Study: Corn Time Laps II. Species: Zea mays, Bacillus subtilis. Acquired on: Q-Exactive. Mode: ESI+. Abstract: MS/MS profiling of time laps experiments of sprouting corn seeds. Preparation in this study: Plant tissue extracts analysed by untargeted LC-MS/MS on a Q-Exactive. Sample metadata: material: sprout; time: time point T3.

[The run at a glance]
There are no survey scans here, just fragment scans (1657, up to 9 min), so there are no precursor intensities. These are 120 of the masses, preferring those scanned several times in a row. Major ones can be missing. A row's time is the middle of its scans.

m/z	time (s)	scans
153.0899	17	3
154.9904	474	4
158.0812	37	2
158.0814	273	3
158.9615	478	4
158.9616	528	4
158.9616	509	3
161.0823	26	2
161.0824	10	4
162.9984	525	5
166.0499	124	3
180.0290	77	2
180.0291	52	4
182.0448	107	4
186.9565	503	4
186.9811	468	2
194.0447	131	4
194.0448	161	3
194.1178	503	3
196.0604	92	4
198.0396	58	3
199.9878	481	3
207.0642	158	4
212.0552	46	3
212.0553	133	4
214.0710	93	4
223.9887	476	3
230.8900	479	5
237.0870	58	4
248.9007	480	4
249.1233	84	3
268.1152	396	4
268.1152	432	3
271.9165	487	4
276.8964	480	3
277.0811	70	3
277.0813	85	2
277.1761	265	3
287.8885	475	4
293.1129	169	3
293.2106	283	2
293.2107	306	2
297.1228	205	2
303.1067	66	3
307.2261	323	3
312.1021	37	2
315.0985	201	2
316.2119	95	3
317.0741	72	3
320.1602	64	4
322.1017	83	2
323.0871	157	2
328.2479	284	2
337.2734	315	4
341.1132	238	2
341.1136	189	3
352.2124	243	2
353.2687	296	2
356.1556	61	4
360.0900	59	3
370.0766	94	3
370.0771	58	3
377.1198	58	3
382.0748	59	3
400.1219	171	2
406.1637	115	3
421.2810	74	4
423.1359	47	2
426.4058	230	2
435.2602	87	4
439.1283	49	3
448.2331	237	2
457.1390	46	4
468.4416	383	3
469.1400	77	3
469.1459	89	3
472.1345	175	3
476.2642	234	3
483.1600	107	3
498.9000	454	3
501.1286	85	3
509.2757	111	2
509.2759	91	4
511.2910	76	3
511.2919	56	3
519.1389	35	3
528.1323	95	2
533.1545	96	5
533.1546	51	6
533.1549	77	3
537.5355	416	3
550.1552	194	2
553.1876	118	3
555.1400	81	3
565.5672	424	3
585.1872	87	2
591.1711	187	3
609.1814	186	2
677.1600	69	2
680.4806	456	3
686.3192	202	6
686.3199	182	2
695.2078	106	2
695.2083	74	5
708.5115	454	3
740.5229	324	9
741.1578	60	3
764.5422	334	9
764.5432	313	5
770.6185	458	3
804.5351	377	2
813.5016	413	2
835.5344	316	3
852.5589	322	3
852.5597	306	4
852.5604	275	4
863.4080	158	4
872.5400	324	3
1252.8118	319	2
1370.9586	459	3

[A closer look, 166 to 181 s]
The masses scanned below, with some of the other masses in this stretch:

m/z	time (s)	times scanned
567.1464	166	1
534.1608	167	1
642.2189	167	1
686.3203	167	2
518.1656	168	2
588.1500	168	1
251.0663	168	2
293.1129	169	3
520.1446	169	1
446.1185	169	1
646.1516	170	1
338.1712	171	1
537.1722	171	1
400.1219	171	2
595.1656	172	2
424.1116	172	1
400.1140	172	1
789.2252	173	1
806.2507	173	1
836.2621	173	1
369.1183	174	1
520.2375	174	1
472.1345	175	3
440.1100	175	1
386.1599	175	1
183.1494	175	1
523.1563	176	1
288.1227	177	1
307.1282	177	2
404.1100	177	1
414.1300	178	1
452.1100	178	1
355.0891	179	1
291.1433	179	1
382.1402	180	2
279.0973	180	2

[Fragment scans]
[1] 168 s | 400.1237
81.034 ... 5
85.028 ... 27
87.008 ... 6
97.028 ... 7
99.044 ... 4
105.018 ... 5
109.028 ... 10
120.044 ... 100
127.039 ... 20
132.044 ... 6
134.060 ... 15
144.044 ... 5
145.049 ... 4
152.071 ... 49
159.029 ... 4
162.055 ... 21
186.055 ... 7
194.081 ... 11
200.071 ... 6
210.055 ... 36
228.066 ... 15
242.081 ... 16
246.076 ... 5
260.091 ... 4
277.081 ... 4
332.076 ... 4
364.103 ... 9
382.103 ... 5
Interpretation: Tentative composition C17H22NO10+.
Assigned peaks:
- 364.103 = C17H18NO8+
- 260.091 = C14H14NO4+
- 246.076 = C13H12NO4+
- 242.081 = C14H12NO3+
- 210.055 = C13H8NO2+
- 200.071 = C12H10NO2+
- 194.081 = C10H12NO3+
- 186.055 = C11H8NO2+
- 162.055 = C9H8NO2+
- 152.071 = C8H10NO2+
- 144.044 = C9H6NO+
- 134.060 = C8H8NO+
- 132.044 = C8H6NO+
- 127.039 = C6H7O3+
- 120.044 = C7H6NO+
- 109.028 = C6H5O2+
- 105.018 = C3H5O4+
- 97.028 = C5H5O2+
- 87.008 = C3H3O3+
- 85.028 = C4H5O2+
- 81.034 = C5H5O+

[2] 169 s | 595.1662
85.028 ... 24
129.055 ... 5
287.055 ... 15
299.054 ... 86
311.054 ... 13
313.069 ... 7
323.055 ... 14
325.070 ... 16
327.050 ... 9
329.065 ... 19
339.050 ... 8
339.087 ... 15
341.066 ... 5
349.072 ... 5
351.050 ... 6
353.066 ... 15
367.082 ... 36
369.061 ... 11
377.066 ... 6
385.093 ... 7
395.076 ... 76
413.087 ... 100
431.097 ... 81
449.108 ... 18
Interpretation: Composition C27H31O15+; not identified further.
Assigned peaks:
- 449.108 = C21H21O11+
- 431.097 = C21H19O10+
- 413.087 = C21H17O9+
- 385.093 = C20H17O8+
- 369.061 = C19H13O8+
- 367.082 = C20H15O7+
- 353.066 = C19H13O7+
- 341.066 = C18H13O7+
- 339.087 = C19H15O6+
- 339.050 = C18H11O7+
- 329.065 = C17H13O7+
- 327.050 = C17H11O7+
- 325.070 = C18H13O6+
- 323.055 = C18H11O6+
- 313.069 = C17H13O6+
- 311.054 = C17H11O6+
- 299.054 = C16H11O6+
- 287.055 = C15H11O6+
- 129.055 = C6H9O3+
- 85.028 = C4H5O2+

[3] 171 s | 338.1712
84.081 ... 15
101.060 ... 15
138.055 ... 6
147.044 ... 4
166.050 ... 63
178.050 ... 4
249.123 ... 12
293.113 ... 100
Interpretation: Composition C16H24N3O5+; not identified further.
Assigned peaks:
- 293.113 = C14H17N2O5+
- 249.123 = C13H17N2O3+
- 178.050 = C9H8NO3+
- 166.050 = C8H8NO3+
- 138.055 = C7H8NO2+
- 101.060 = C5H9O2+
- 84.081 = C5H10N+

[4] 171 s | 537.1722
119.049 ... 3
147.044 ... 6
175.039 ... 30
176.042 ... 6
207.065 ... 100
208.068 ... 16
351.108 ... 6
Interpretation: Composition C24H29N2O12+; not identified further.
Assigned peaks:
- 351.108 = C17H19O8+
- 207.065 = C11H11O4+
- 175.039 = C10H7O3+
- 147.044 = C9H7O2+

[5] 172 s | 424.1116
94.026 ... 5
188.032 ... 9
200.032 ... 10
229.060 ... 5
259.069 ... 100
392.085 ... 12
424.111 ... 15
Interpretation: Precursor loses CH4O to 392.085. Ranked ion formulas (unconfirmed): C19H19N3NaO7+, score 0.50. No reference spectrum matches.

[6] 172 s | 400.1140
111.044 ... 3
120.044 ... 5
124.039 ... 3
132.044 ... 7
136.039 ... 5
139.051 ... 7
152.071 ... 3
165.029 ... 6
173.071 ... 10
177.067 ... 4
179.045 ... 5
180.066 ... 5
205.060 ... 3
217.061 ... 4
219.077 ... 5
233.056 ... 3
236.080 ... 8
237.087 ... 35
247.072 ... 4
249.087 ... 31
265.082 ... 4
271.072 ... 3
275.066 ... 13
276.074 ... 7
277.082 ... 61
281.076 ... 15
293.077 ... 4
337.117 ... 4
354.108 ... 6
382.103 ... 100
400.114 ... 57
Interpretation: Composition C19H18N3O7+; not identified further.
Assigned peaks:
- 400.114 = precursor
- 382.103 = C19H16N3O6+
- 354.108 = C18H16N3O5+
- 281.076 = C12H13N2O6+
- 277.082 = C13H13N2O5+
- 275.066 = C13H11N2O5+
- 265.082 = C12H13N2O5+
- 249.087 = C12H13N2O4+
- 247.072 = C12H11N2O4+
- 237.087 = C11H13N2O4+
- 219.077 = C11H11N2O3+
- 217.061 = C11H9N2O3+
- 180.066 = C9H10NO3+
- 179.045 = C8H7N2O3+
- 173.071 = C10H9N2O+
- 165.029 = C7H5N2O3+
- 139.051 = C6H7N2O2+
- 136.039 = C7H6NO2+
- 132.044 = C8H6NO+
- 120.044 = C7H6NO+

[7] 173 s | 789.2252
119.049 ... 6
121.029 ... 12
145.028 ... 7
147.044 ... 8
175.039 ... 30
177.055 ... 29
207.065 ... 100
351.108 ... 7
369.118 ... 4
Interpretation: Tentative composition C37H41O19+.
Assigned peaks:
- 351.108 = C17H19O8+
- 207.065 = C11H11O4+
- 177.055 = C10H9O3+
- 175.039 = C10H7O3+
- 147.044 = C9H7O2+
- 145.028 = C9H5O2+
- 121.029 = C7H5O2+
- 119.049 = C8H7O+

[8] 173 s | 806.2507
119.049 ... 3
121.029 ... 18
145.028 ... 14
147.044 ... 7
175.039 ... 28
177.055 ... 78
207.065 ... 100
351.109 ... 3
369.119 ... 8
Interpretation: Ion C37H44NO19+, likely [M+NH4]+ of C37H40O19; structure open.
Assigned peaks:
- 369.119 = C17H21O9+
- 207.065 = C11H11O4+
- 177.055 = C10H9O3+
- 175.039 = C10H7O3+
- 147.044 = C9H7O2+
- 145.028 = C9H5O2+
- 121.029 = C7H5O2+

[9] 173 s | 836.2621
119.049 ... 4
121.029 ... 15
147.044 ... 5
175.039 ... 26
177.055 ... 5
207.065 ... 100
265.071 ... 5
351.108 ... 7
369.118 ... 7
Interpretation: Ion C38H46NO20+, likely [M+NH4]+ of C38H42O20; structure open.
Assigned peaks:
- 369.118 = C17H21O9+
- 351.108 = C17H19O8+
- 265.071 = C13H13O6+
- 207.065 = C11H11O4+
- 177.055 = C10H9O3+
- 175.039 = C10H7O3+
- 147.044 = C9H7O2+
- 121.029 = C7H5O2+
Ranked candidates for C38H42O20 [M+NH4]+:
- COc1cc(C=CC(=O)OCC2OC(OCC3OC(OC4=Cc5c(O)cc(O)cc5OC4c4ccc(O)c(O)c4)C(O)C(O)C3O)C(O)C(O)C2O)cc(OC)c1O 0.07
- COc1cc(C=CC(=O)OC2C(COC3OC(CO)C(O)C(O)C3O)OC(OC3=Cc4c(O)cc(O)cc4OC3c3ccc(O)c(O)c3)C(O)C2O)cc(OC)c1O 0.05
- other 0.88

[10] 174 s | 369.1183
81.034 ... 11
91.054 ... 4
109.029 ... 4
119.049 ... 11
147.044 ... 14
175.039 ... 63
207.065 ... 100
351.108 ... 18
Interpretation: Composition C17H21O9+; not identified further. Likely class: Cinnamic acids and derivatives.
Assigned peaks:
- 351.108 = C17H19O8+
- 207.065 = C11H11O4+
- 175.039 = C10H7O3+
- 147.044 = C9H7O2+
- 119.049 = C8H7O+
- 109.029 = C6H5O2+
- 91.054 = C7H7+
- 81.034 = C5H5O+

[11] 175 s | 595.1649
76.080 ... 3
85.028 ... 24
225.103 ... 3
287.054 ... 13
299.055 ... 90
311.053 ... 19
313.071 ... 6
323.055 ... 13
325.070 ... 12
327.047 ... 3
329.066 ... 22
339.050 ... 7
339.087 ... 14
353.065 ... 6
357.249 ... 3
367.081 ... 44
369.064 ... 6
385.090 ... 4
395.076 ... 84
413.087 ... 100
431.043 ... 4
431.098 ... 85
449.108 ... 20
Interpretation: Composition C27H31O15+; not identified further.
Assigned peaks:
- 449.108 = C21H21O11+
- 431.098 = C21H19O10+
- 413.087 = C21H17O9+
- 367.081 = C20H15O7+
- 353.065 = C19H13O7+
- 339.087 = C19H15O6+
- 339.050 = C18H11O7+
- 329.066 = C17H13O7+
- 325.070 = C18H13O6+
- 323.055 = C18H11O6+
- 313.071 = C17H13O6+
- 299.055 = C16H11O6+
- 287.054 = C15H11O6+
- 85.028 = C4H5O2+

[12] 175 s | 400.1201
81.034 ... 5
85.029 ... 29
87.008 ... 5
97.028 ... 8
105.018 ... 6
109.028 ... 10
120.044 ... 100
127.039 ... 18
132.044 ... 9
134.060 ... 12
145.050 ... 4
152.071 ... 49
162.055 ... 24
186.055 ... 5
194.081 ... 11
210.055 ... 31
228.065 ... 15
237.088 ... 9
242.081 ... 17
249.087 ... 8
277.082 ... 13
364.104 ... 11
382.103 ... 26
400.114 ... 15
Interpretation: Small ions: 152.071 C8H10NO2+, 127.039 C6H7O3+, 109.028 C6H5O2+, 105.018 C3H5O4+, 97.028 C5H5O2+, 87.008 C3H3O3+, 85.029 C4H5O2+, 81.034 C5H5O+. No formula scored well. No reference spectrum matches.

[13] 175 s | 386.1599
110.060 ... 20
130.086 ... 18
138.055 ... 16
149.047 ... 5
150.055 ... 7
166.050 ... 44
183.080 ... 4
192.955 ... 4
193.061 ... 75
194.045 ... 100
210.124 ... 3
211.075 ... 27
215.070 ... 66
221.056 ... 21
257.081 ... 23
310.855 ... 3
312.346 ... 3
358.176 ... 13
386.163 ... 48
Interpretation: Small ions: 130.086 C6H12NO2+, 110.060 C6H8NO+. No formula scored well. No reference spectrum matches.

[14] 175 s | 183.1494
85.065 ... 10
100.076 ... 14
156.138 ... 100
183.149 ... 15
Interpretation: Ion C10H19N2O+, likely [M+H]+ of C10H18N2O; structure open.
Assigned peaks:
- 183.149 = precursor
- 156.138 = C9H18NO+
- 100.076 = C5H10NO+
- 85.065 = C5H9O+

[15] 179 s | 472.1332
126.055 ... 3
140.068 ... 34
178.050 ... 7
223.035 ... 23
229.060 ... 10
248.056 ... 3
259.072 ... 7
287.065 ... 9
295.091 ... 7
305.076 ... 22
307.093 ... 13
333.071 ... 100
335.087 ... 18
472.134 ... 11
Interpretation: Ranked ion formulas (unconfirmed): C20H23N3NaO9+, score 0.12. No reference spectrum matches.

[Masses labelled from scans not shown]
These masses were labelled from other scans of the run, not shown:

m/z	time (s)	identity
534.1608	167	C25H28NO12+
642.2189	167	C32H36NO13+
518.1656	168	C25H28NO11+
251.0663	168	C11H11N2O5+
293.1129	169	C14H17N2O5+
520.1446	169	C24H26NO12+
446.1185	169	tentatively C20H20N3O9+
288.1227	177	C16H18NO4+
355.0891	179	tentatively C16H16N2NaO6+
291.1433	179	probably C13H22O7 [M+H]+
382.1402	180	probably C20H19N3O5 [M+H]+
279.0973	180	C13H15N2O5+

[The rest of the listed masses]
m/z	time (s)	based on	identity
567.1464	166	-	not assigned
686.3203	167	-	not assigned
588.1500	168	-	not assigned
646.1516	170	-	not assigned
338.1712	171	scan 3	C16H24N3O5+
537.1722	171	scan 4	C24H29N2O12+
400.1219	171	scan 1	tentatively C17H22NO10+
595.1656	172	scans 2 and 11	C27H31O15+
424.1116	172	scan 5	not assigned
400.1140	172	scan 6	C19H18N3O7+
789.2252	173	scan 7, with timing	probably [M+H]+ of the molecule that gives 806.2507 (C37H40O19)
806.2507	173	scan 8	probably C37H40O19 [M+NH4]+
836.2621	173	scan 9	probably C38H42O20 [M+NH4]+
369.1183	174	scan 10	C17H21O9+
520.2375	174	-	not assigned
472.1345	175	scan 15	not assigned
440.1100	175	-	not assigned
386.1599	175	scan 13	not assigned
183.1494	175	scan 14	probably C10H18N2O [M+H]+
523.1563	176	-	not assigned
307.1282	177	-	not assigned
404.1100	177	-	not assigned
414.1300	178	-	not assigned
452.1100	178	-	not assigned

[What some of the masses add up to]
- At 173 s, 2 masses probably come from one molecule, C37H40O19: 806.2507 [M+NH4]+ and 789.2252 [M+H]+.